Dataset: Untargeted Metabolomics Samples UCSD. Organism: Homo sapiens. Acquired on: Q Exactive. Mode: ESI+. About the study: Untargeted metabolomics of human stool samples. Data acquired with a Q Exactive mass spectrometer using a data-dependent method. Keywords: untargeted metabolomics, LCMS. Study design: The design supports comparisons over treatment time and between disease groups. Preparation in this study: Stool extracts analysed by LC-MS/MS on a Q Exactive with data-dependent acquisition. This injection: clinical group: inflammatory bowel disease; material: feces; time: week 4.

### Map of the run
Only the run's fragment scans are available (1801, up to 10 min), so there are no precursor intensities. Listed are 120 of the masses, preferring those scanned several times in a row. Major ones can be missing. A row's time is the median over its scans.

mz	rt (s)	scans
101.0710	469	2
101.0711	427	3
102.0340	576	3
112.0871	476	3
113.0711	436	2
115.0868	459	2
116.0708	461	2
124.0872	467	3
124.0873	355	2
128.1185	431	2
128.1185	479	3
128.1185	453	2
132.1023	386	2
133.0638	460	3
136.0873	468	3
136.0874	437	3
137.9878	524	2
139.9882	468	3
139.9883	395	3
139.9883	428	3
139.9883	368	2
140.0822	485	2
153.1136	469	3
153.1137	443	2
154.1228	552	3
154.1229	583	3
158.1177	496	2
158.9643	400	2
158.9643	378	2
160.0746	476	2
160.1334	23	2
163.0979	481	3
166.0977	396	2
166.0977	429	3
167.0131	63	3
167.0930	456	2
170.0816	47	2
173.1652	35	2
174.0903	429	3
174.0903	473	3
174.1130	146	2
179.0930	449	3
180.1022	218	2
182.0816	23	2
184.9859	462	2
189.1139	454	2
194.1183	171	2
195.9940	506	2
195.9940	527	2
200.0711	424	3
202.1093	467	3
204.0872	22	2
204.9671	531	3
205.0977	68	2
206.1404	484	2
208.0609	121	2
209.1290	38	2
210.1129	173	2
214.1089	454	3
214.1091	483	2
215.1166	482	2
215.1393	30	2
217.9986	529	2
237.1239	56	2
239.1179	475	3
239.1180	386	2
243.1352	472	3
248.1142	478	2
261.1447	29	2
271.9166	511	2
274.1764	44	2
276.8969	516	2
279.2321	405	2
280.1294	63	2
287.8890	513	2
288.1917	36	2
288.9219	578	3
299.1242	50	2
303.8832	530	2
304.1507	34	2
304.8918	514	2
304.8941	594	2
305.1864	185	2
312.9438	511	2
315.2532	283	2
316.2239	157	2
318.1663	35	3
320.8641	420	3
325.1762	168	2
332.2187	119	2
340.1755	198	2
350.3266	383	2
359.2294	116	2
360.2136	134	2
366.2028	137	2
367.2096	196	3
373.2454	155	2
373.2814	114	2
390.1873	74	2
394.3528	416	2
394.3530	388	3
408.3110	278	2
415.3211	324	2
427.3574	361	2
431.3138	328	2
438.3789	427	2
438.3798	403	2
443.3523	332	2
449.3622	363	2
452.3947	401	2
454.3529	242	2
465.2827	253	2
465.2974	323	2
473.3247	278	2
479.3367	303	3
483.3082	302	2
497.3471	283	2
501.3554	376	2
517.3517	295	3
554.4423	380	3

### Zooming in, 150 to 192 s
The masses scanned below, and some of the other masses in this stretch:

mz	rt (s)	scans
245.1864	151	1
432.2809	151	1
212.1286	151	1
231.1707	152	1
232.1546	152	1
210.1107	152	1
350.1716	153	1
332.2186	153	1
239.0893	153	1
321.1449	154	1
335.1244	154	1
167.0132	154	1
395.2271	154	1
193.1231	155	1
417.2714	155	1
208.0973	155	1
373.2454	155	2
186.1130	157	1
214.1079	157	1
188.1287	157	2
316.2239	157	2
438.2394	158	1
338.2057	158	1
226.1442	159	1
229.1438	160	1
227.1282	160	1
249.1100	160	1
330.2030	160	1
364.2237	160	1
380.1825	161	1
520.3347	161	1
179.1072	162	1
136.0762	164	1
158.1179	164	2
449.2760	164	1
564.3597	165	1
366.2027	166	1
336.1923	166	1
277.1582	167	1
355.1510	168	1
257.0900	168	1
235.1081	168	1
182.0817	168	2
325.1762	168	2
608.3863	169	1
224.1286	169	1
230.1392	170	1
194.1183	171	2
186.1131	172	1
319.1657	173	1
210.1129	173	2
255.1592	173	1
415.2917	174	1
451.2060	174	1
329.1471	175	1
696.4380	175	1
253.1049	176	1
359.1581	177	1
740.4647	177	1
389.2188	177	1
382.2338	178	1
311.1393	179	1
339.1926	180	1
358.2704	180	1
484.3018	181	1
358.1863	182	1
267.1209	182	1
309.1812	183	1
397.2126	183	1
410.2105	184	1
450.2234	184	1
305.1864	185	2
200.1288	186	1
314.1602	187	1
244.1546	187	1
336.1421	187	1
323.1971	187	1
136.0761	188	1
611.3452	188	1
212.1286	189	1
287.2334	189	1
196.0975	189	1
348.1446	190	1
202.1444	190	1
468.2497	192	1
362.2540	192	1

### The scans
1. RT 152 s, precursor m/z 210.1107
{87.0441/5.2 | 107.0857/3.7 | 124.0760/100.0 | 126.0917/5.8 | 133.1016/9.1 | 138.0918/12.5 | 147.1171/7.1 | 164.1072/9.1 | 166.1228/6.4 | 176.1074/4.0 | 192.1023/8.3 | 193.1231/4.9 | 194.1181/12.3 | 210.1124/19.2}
Ion C9H17NNaO3+, likely [M+Na]+ of C9H17NO3; structure open. Another ion of the same compound would help confirm this. (p = 0.92)

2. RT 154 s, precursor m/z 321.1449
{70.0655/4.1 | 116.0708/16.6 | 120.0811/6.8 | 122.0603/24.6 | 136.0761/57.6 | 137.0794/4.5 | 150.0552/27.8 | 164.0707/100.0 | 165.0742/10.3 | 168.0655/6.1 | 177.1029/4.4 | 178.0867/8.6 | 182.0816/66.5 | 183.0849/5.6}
Ion formula probably C16H21N2O5+. Another ion of the same compound would help confirm this. (p = 0.74)

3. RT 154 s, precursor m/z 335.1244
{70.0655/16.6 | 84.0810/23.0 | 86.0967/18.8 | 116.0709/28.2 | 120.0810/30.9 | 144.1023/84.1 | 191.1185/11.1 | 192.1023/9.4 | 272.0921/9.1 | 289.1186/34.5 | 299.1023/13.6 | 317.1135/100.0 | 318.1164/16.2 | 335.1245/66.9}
C16H19N2O6+ fits the precursor's mass; [M+H]+ of C16H18N2O6. Structure not assigned.

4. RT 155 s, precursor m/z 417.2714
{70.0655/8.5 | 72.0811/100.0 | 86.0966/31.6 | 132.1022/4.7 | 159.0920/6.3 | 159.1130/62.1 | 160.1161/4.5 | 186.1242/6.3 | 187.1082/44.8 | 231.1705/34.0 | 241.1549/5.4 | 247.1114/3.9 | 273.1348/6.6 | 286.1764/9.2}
Ion C19H37N4O6+, likely [M+H]+ of C19H36N4O6; structure open. (p = 0.98)

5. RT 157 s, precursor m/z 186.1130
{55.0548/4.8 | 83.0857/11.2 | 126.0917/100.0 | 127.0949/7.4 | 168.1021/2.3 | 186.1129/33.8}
Ion formula C9H16NO3+; adduct and structure open. (p = 0.99)

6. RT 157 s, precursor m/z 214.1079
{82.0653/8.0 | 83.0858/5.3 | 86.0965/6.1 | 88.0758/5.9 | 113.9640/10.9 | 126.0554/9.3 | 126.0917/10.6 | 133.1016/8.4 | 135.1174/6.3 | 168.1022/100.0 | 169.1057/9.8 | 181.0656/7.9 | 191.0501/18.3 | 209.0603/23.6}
Ion C10H16NO4+, likely [M+H]+ of C10H15NO4; structure open. (p = 0.91).
Chance of each structure for C10H15NO4 [M+H]+: kainic acid, C=C(C)C1CNC(C(=O)O)C1CC(=O)O 17%; CC1(C)OC(=O)CC2C(C(=O)O)NCC21 12%; not listed 71%

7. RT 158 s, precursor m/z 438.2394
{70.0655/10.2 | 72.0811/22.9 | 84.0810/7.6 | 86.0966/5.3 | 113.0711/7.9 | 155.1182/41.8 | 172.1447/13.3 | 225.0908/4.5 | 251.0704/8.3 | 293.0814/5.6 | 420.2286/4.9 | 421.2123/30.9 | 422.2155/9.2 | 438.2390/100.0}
C25H31N3O4, [M+H]+: Lunarine or an isomer (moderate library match). C1CCCNCCCN=C(O)C=Cc2ccc3c(c2)C2(C=CC(O)=N1)CCC(=O)CC2O3

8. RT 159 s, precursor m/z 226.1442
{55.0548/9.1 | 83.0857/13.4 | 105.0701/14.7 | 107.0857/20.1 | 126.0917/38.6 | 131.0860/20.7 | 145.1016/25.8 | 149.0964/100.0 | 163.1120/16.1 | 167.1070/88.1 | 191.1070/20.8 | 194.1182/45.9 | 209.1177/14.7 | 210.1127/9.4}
Ion formula C12H20NO3+; adduct and structure open. (p = 0.99)

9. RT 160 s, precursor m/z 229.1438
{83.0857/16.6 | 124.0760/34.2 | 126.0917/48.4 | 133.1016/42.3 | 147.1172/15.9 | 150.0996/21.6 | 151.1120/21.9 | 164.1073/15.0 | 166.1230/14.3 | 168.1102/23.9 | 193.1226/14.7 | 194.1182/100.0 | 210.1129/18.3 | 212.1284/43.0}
Losses from the precursor: 2 H2O to 193.1226, C6H10O4 to 83.0857. Ion C12H21O4+, likely [M+H]+ of C12H20O4; structure open. Much of the strong signal is not assigned to this ion.

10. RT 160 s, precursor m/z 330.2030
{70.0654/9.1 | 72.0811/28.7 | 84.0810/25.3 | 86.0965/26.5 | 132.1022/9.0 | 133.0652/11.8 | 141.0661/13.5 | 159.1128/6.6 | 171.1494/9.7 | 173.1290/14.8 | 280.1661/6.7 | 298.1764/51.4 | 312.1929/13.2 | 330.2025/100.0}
Ion formula C15H28N3O5+; adduct and structure open. (p = 0.97)

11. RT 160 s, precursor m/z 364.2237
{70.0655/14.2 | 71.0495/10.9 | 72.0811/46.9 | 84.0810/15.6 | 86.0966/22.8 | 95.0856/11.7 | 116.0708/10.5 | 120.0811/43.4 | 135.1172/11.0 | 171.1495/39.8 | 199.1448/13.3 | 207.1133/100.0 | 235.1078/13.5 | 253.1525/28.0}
Ion C19H30N3O4+, likely [M+H]+ of C19H29N3O4; structure open. (p = 0.95).
Chance of each structure for C19H29N3O4 [M+H]+: Val-Val-Phe, CC(C)C(N)C(=O)NC(C(=O)NC(Cc1ccccc1)C(=O)O)C(C)C 11%; not listed 89%

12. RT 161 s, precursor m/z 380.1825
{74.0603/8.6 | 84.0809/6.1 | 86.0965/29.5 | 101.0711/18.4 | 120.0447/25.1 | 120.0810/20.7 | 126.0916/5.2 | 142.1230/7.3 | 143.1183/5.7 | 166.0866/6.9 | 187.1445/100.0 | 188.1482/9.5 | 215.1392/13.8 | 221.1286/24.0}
Ion C18H26N3O6+, likely [M+H]+ of C18H25N3O6; structure open. (p = 0.90)

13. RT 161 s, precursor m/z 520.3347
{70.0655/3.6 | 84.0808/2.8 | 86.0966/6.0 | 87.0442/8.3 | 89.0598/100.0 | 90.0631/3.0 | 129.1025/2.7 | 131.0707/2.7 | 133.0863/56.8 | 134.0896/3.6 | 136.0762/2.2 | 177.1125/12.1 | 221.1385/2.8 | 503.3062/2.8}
Ion formula C22H50NO12+; adduct and structure open. (p = 0.98) Likely class: Organooxygen compounds.

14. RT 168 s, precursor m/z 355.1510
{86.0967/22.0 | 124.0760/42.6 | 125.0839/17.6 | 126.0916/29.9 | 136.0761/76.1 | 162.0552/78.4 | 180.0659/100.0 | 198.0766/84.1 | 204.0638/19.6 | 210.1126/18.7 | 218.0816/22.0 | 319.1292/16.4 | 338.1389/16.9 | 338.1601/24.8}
Likely calcium adduct ion: CaC10H27N4O7+. (p = 0.51)

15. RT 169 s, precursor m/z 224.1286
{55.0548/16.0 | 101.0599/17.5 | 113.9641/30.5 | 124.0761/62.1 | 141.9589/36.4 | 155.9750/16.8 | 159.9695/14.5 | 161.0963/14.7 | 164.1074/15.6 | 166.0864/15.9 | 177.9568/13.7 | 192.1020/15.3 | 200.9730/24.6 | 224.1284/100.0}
Losses from the precursor: CH4O to 192.1020, C2H4O2 to 164.1074. Ion formula C12H18NO3+; adduct and structure open. A better scan would help confirm this. (p = 0.98)

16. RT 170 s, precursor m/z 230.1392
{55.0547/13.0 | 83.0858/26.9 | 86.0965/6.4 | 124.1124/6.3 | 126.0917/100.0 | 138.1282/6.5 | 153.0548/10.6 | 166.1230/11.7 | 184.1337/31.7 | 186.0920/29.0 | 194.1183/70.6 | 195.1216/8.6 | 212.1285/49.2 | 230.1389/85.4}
Ion formula C11H20NO4+; adduct and structure open. (p = 0.99)

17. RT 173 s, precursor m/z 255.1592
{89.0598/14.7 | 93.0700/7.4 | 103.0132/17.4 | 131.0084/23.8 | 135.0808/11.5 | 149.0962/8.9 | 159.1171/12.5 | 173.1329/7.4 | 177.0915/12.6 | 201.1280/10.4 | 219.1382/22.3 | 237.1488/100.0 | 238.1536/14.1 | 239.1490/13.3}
Ion C14H23O4+, likely [M+H]+ of C14H22O4; structure open. (p = 0.98)

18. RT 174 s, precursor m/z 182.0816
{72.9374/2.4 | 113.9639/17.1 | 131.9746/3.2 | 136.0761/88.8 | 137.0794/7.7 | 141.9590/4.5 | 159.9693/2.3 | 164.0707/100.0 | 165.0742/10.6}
Ion C9H12NO3+, likely [M+H]+ of C9H11NO3; structure open. (p = 0.90)

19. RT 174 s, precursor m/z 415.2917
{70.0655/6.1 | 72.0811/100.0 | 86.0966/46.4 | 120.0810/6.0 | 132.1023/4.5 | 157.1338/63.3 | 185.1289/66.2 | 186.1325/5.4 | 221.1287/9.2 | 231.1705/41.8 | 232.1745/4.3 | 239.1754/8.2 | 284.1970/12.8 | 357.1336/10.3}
Ion C20H39N4O5+, likely [M+H]+ of C20H38N4O5; structure open. (p = 0.98). Likely class: Polypeptides.
Chance of each structure for C20H38N4O5 [M+H]+: CCC(C)C(NC(=O)C(NC(=O)C(NC(=O)C(C)N)C(C)CC)C(C)C)C(=O)O (in silico) 7%; CCC(C)C(NC(=O)C(C)N)C(=O)NC(C(=O)NC(CC(C)C)C(=O)O)C(C)C (in silico) 3%; not listed 90%

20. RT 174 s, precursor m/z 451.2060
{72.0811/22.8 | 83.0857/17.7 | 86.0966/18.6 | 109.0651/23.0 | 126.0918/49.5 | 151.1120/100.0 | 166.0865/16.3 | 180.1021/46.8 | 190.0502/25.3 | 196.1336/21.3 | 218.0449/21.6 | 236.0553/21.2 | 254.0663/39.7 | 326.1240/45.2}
By mass alone: 151.1120 C10H15O+, 126.0918 C7H12NO+, 109.0651 C7H9O+, 86.0966 C5H12N+, 72.0811 C4H10N+. Commonly read as 86.0966 (leucine or isoleucine immonium), though other structures fit.

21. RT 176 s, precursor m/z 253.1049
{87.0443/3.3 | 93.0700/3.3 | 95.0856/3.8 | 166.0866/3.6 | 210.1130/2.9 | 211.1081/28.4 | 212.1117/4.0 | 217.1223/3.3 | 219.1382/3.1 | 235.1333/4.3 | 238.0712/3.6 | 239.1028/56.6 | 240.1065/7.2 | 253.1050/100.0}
Ion formula probably C11H18NaO5+. This spectrum alone may not be enough to confirm it.

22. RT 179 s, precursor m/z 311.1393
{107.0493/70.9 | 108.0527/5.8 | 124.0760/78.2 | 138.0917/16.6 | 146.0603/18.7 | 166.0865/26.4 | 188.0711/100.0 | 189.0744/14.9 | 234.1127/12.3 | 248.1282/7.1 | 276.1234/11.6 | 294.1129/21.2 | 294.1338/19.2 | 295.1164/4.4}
Ion C18H19N2O3+, likely [M+H]+ of C18H18N2O3; structure open. (p = 0.99)

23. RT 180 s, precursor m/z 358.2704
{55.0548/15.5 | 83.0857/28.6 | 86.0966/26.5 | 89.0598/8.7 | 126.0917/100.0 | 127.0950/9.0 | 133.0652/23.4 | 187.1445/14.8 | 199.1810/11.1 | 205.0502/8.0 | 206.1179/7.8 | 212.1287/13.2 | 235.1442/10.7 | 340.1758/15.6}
Ion C18H36N3O4+, likely [M+H]+ of C18H35N3O4; structure open. (p = 0.92)

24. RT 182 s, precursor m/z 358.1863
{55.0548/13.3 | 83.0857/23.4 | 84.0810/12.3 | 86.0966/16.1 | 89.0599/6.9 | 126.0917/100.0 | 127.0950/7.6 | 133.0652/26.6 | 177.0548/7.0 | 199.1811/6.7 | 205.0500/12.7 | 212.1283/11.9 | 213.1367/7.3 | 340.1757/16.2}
Formula only (level 4): ion C17H28NO7+; adduct uncertain.

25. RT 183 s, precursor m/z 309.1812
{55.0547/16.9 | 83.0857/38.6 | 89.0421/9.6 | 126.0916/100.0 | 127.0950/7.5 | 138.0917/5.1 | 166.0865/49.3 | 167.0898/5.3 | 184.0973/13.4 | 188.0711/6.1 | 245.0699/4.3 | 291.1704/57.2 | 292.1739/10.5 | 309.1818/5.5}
Losses from the precursor: H2O to 291.1704. Ion formula probably C16H25N2O4+. This spectrum alone may not be enough to confirm it. (p = 0.62)

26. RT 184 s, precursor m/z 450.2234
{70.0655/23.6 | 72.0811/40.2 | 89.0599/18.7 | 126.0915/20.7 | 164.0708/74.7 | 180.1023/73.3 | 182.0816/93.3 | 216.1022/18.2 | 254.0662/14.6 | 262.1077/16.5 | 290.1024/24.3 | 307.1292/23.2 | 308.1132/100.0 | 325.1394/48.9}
By mass alone: 126.0915 C7H12NO+, 89.0599 C4H9O2+, 72.0811 C4H10N+, 70.0655 C4H8N+. Commonly read as 89.0599 (polyethylene glycol unit), 70.0655 (proline immonium), though other structures fit. Ranked ion formulas (unconfirmed): C22H32N3O7+ 0.57. The first would be C22H31N3O7 as [M+H]+.

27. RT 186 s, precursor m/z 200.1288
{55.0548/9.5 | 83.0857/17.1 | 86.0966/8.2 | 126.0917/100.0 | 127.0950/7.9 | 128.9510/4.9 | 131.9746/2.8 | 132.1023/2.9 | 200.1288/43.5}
Ion C10H18NO3+, likely [M+H]+ of C10H17NO3; structure open. (p = 0.95)

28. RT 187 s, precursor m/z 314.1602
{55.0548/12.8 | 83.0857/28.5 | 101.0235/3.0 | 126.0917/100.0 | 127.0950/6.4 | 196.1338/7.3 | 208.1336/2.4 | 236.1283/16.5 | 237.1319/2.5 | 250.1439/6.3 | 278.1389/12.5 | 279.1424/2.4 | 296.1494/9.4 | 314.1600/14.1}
Ion formula C15H24NO6+; adduct and structure open. (p = 0.97)

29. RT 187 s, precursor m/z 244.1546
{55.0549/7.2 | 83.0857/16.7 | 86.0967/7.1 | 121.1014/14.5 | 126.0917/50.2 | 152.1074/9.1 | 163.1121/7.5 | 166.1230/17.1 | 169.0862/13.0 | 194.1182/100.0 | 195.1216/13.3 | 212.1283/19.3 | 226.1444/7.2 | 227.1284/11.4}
Ion formula C12H22NO4+; adduct and structure open. (p = 0.99)

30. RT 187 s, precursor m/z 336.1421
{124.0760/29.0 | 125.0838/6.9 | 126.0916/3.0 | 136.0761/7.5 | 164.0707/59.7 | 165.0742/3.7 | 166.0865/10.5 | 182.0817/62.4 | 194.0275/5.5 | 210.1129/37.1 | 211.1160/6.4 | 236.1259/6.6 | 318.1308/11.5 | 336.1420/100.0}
Ion formula C15H23NNaO6+; adduct and structure open. Another ion of the same compound would help confirm this. (p = 0.95)

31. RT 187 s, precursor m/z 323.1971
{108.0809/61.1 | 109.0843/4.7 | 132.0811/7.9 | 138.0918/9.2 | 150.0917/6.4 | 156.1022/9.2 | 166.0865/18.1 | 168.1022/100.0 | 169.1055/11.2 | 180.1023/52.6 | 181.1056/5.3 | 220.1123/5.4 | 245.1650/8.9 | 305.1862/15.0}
Ion formula probably C17H27N2O4+. (p = 0.64)

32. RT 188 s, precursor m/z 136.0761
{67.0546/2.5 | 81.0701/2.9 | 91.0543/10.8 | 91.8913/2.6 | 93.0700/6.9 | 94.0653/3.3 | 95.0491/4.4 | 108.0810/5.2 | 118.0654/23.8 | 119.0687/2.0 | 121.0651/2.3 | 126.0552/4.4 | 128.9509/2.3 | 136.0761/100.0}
Ion formula C8H10NO+; adduct and structure open. (p = 1.00)

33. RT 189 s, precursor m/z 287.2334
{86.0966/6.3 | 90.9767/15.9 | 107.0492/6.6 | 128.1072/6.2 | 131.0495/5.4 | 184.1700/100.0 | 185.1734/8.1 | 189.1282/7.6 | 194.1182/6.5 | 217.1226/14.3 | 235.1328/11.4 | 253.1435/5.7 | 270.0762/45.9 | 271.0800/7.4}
Ion C15H31N2O3+, likely [M+H]+ of C15H30N2O3; structure open. (p = 0.82).
Chance of each structure for C15H30N2O3 [M+H]+: carboxymethyl-dimethyl-[3-(octanoylamino)propyl]azanium, CCCCCCCC(=O)NCCC[N+](C)(C)CC(=O)[O-] 48%; not listed 52%

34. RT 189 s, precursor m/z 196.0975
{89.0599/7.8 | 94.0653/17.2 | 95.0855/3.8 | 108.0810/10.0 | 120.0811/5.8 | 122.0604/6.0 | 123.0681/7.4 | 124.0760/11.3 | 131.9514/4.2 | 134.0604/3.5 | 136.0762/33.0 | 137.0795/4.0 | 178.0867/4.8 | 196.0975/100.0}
Ion formula C10H14NO3+; adduct and structure open. Possibly formed in the source. (p = 0.92)

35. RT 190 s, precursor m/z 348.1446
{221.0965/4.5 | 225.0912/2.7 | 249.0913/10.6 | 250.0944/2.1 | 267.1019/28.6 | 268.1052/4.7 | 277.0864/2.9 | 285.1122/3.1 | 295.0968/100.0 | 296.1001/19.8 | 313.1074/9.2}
Ion C18H22NO6+, likely [M+NH4]+ of C18H18O6; structure open. (p = 0.99).
Chance of each structure for C18H18O6 [M+NH4]+: O=C(O)CCc1ccc(O)c(-c2cc(CCC(=O)O)ccc2O)c1 21%; 2,2-bis(3-hydroxyphenyl)hexanedioic acid, O=C(O)CCCC(C(=O)O)(c1cccc(O)c1)c1cccc(O)c1 5%; not listed 74%

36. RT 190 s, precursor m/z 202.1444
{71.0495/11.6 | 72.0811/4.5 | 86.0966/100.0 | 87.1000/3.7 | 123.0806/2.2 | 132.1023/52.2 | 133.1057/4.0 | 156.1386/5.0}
Ion C10H20NO3+, likely [M+H]+ of C10H19NO3; structure open. (p = 0.99)

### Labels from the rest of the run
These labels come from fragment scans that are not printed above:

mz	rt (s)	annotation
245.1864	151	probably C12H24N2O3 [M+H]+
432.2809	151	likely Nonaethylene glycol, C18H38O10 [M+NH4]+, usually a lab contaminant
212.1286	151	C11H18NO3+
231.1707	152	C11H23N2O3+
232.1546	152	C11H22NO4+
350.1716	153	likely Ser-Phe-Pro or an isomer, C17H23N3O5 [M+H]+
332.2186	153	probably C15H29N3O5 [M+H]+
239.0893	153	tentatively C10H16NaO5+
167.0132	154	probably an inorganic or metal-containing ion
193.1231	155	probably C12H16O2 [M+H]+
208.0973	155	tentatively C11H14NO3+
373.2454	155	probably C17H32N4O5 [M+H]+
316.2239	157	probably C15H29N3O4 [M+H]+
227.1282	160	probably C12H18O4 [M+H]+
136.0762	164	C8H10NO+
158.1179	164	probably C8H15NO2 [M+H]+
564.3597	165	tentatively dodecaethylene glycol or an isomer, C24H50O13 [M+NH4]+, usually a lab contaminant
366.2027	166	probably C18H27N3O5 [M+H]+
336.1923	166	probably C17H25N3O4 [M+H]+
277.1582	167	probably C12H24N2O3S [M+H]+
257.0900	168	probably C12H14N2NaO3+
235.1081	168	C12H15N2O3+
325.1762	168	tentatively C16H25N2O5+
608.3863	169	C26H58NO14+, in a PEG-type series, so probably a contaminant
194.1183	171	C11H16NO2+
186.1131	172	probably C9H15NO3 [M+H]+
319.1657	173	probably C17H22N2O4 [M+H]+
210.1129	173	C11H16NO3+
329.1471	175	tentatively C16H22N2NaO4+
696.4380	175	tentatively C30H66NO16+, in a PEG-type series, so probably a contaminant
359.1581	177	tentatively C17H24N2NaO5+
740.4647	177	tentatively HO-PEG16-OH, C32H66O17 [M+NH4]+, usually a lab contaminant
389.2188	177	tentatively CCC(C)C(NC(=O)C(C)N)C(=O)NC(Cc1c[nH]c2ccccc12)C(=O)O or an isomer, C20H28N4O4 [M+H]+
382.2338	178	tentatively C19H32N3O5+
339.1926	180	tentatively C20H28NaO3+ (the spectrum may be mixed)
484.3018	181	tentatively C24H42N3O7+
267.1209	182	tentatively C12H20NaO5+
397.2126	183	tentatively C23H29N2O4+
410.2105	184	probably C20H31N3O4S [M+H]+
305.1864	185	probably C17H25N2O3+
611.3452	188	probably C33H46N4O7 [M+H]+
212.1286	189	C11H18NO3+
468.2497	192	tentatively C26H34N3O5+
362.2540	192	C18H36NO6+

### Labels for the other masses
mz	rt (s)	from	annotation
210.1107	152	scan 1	probably C9H17NO3 [M+Na]+
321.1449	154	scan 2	tentatively C16H21N2O5+
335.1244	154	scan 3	probably C16H18N2O6 [M+H]+
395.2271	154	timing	probably [M+Na]+ of the molecule that gives 373.2454 (C17H32N4O5)
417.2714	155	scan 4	probably C19H36N4O6 [M+H]+
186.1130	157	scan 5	C9H16NO3+
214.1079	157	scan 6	probably C10H15NO4 [M+H]+
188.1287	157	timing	probably [M+H]+ of the molecule that gives 210.1107 (C9H17NO3)
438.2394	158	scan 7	tentatively Lunarine or an isomer, C25H31N3O4 [M+H]+
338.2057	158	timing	probably [M+Na]+ of the molecule that gives 316.2239 (C15H29N3O4)
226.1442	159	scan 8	C12H20NO3+
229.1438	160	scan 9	probably C12H20O4 [M+H]+ (the spectrum may be mixed)
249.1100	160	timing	probably [M+Na]+ of the molecule that gives 227.1282 (C12H18O4)
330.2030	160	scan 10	C15H28N3O5+
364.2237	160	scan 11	probably C19H29N3O4 [M+H]+
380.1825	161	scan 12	probably C18H25N3O6 [M+H]+
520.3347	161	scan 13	C22H50NO12+, in a PEG-type series, so probably a contaminant
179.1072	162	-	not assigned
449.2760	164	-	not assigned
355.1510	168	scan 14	probably a calcium adduct ion
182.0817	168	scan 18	probably C9H11NO3 [M+H]+
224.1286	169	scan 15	probably C12H18NO3+
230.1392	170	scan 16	C11H20NO4+
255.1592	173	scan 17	probably C14H22O4 [M+H]+
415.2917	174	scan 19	probably C20H38N4O5 [M+H]+
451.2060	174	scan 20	not assigned
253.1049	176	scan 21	tentatively C11H18NaO5+
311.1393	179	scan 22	probably C18H18N2O3 [M+H]+
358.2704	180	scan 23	probably C18H35N3O4 [M+H]+
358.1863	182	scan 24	C17H28NO7+
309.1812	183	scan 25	tentatively C16H25N2O4+
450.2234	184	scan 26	not assigned
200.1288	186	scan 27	probably C10H17NO3 [M+H]+
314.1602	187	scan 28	C15H24NO6+
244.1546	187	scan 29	C12H22NO4+
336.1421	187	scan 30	probably C15H23NNaO6+
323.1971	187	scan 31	tentatively C17H27N2O4+
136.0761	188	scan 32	C8H10NO+
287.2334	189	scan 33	probably C15H30N2O3 [M+H]+
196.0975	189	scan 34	C10H14NO3+
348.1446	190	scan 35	probably C18H18O6 [M+NH4]+
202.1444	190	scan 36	probably C10H19NO3 [M+H]+

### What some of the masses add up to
- At 152 s, 2 masses probably come from one molecule, C9H17NO3: 210.1107 [M+Na]+ and 188.1287 [M+H]+.
- At 155 s, 2 masses probably come from one molecule, C17H32N4O5: 373.2454 [M+H]+ and 395.2271 [M+Na]+.
- At 157 s, 2 masses probably come from one molecule, C15H29N3O4: 316.2239 [M+H]+ and 338.2057 [M+Na]+.
- At 160 s, 2 masses probably come from one molecule, C12H18O4: 227.1282 [M+H]+ and 249.1100 [M+Na]+.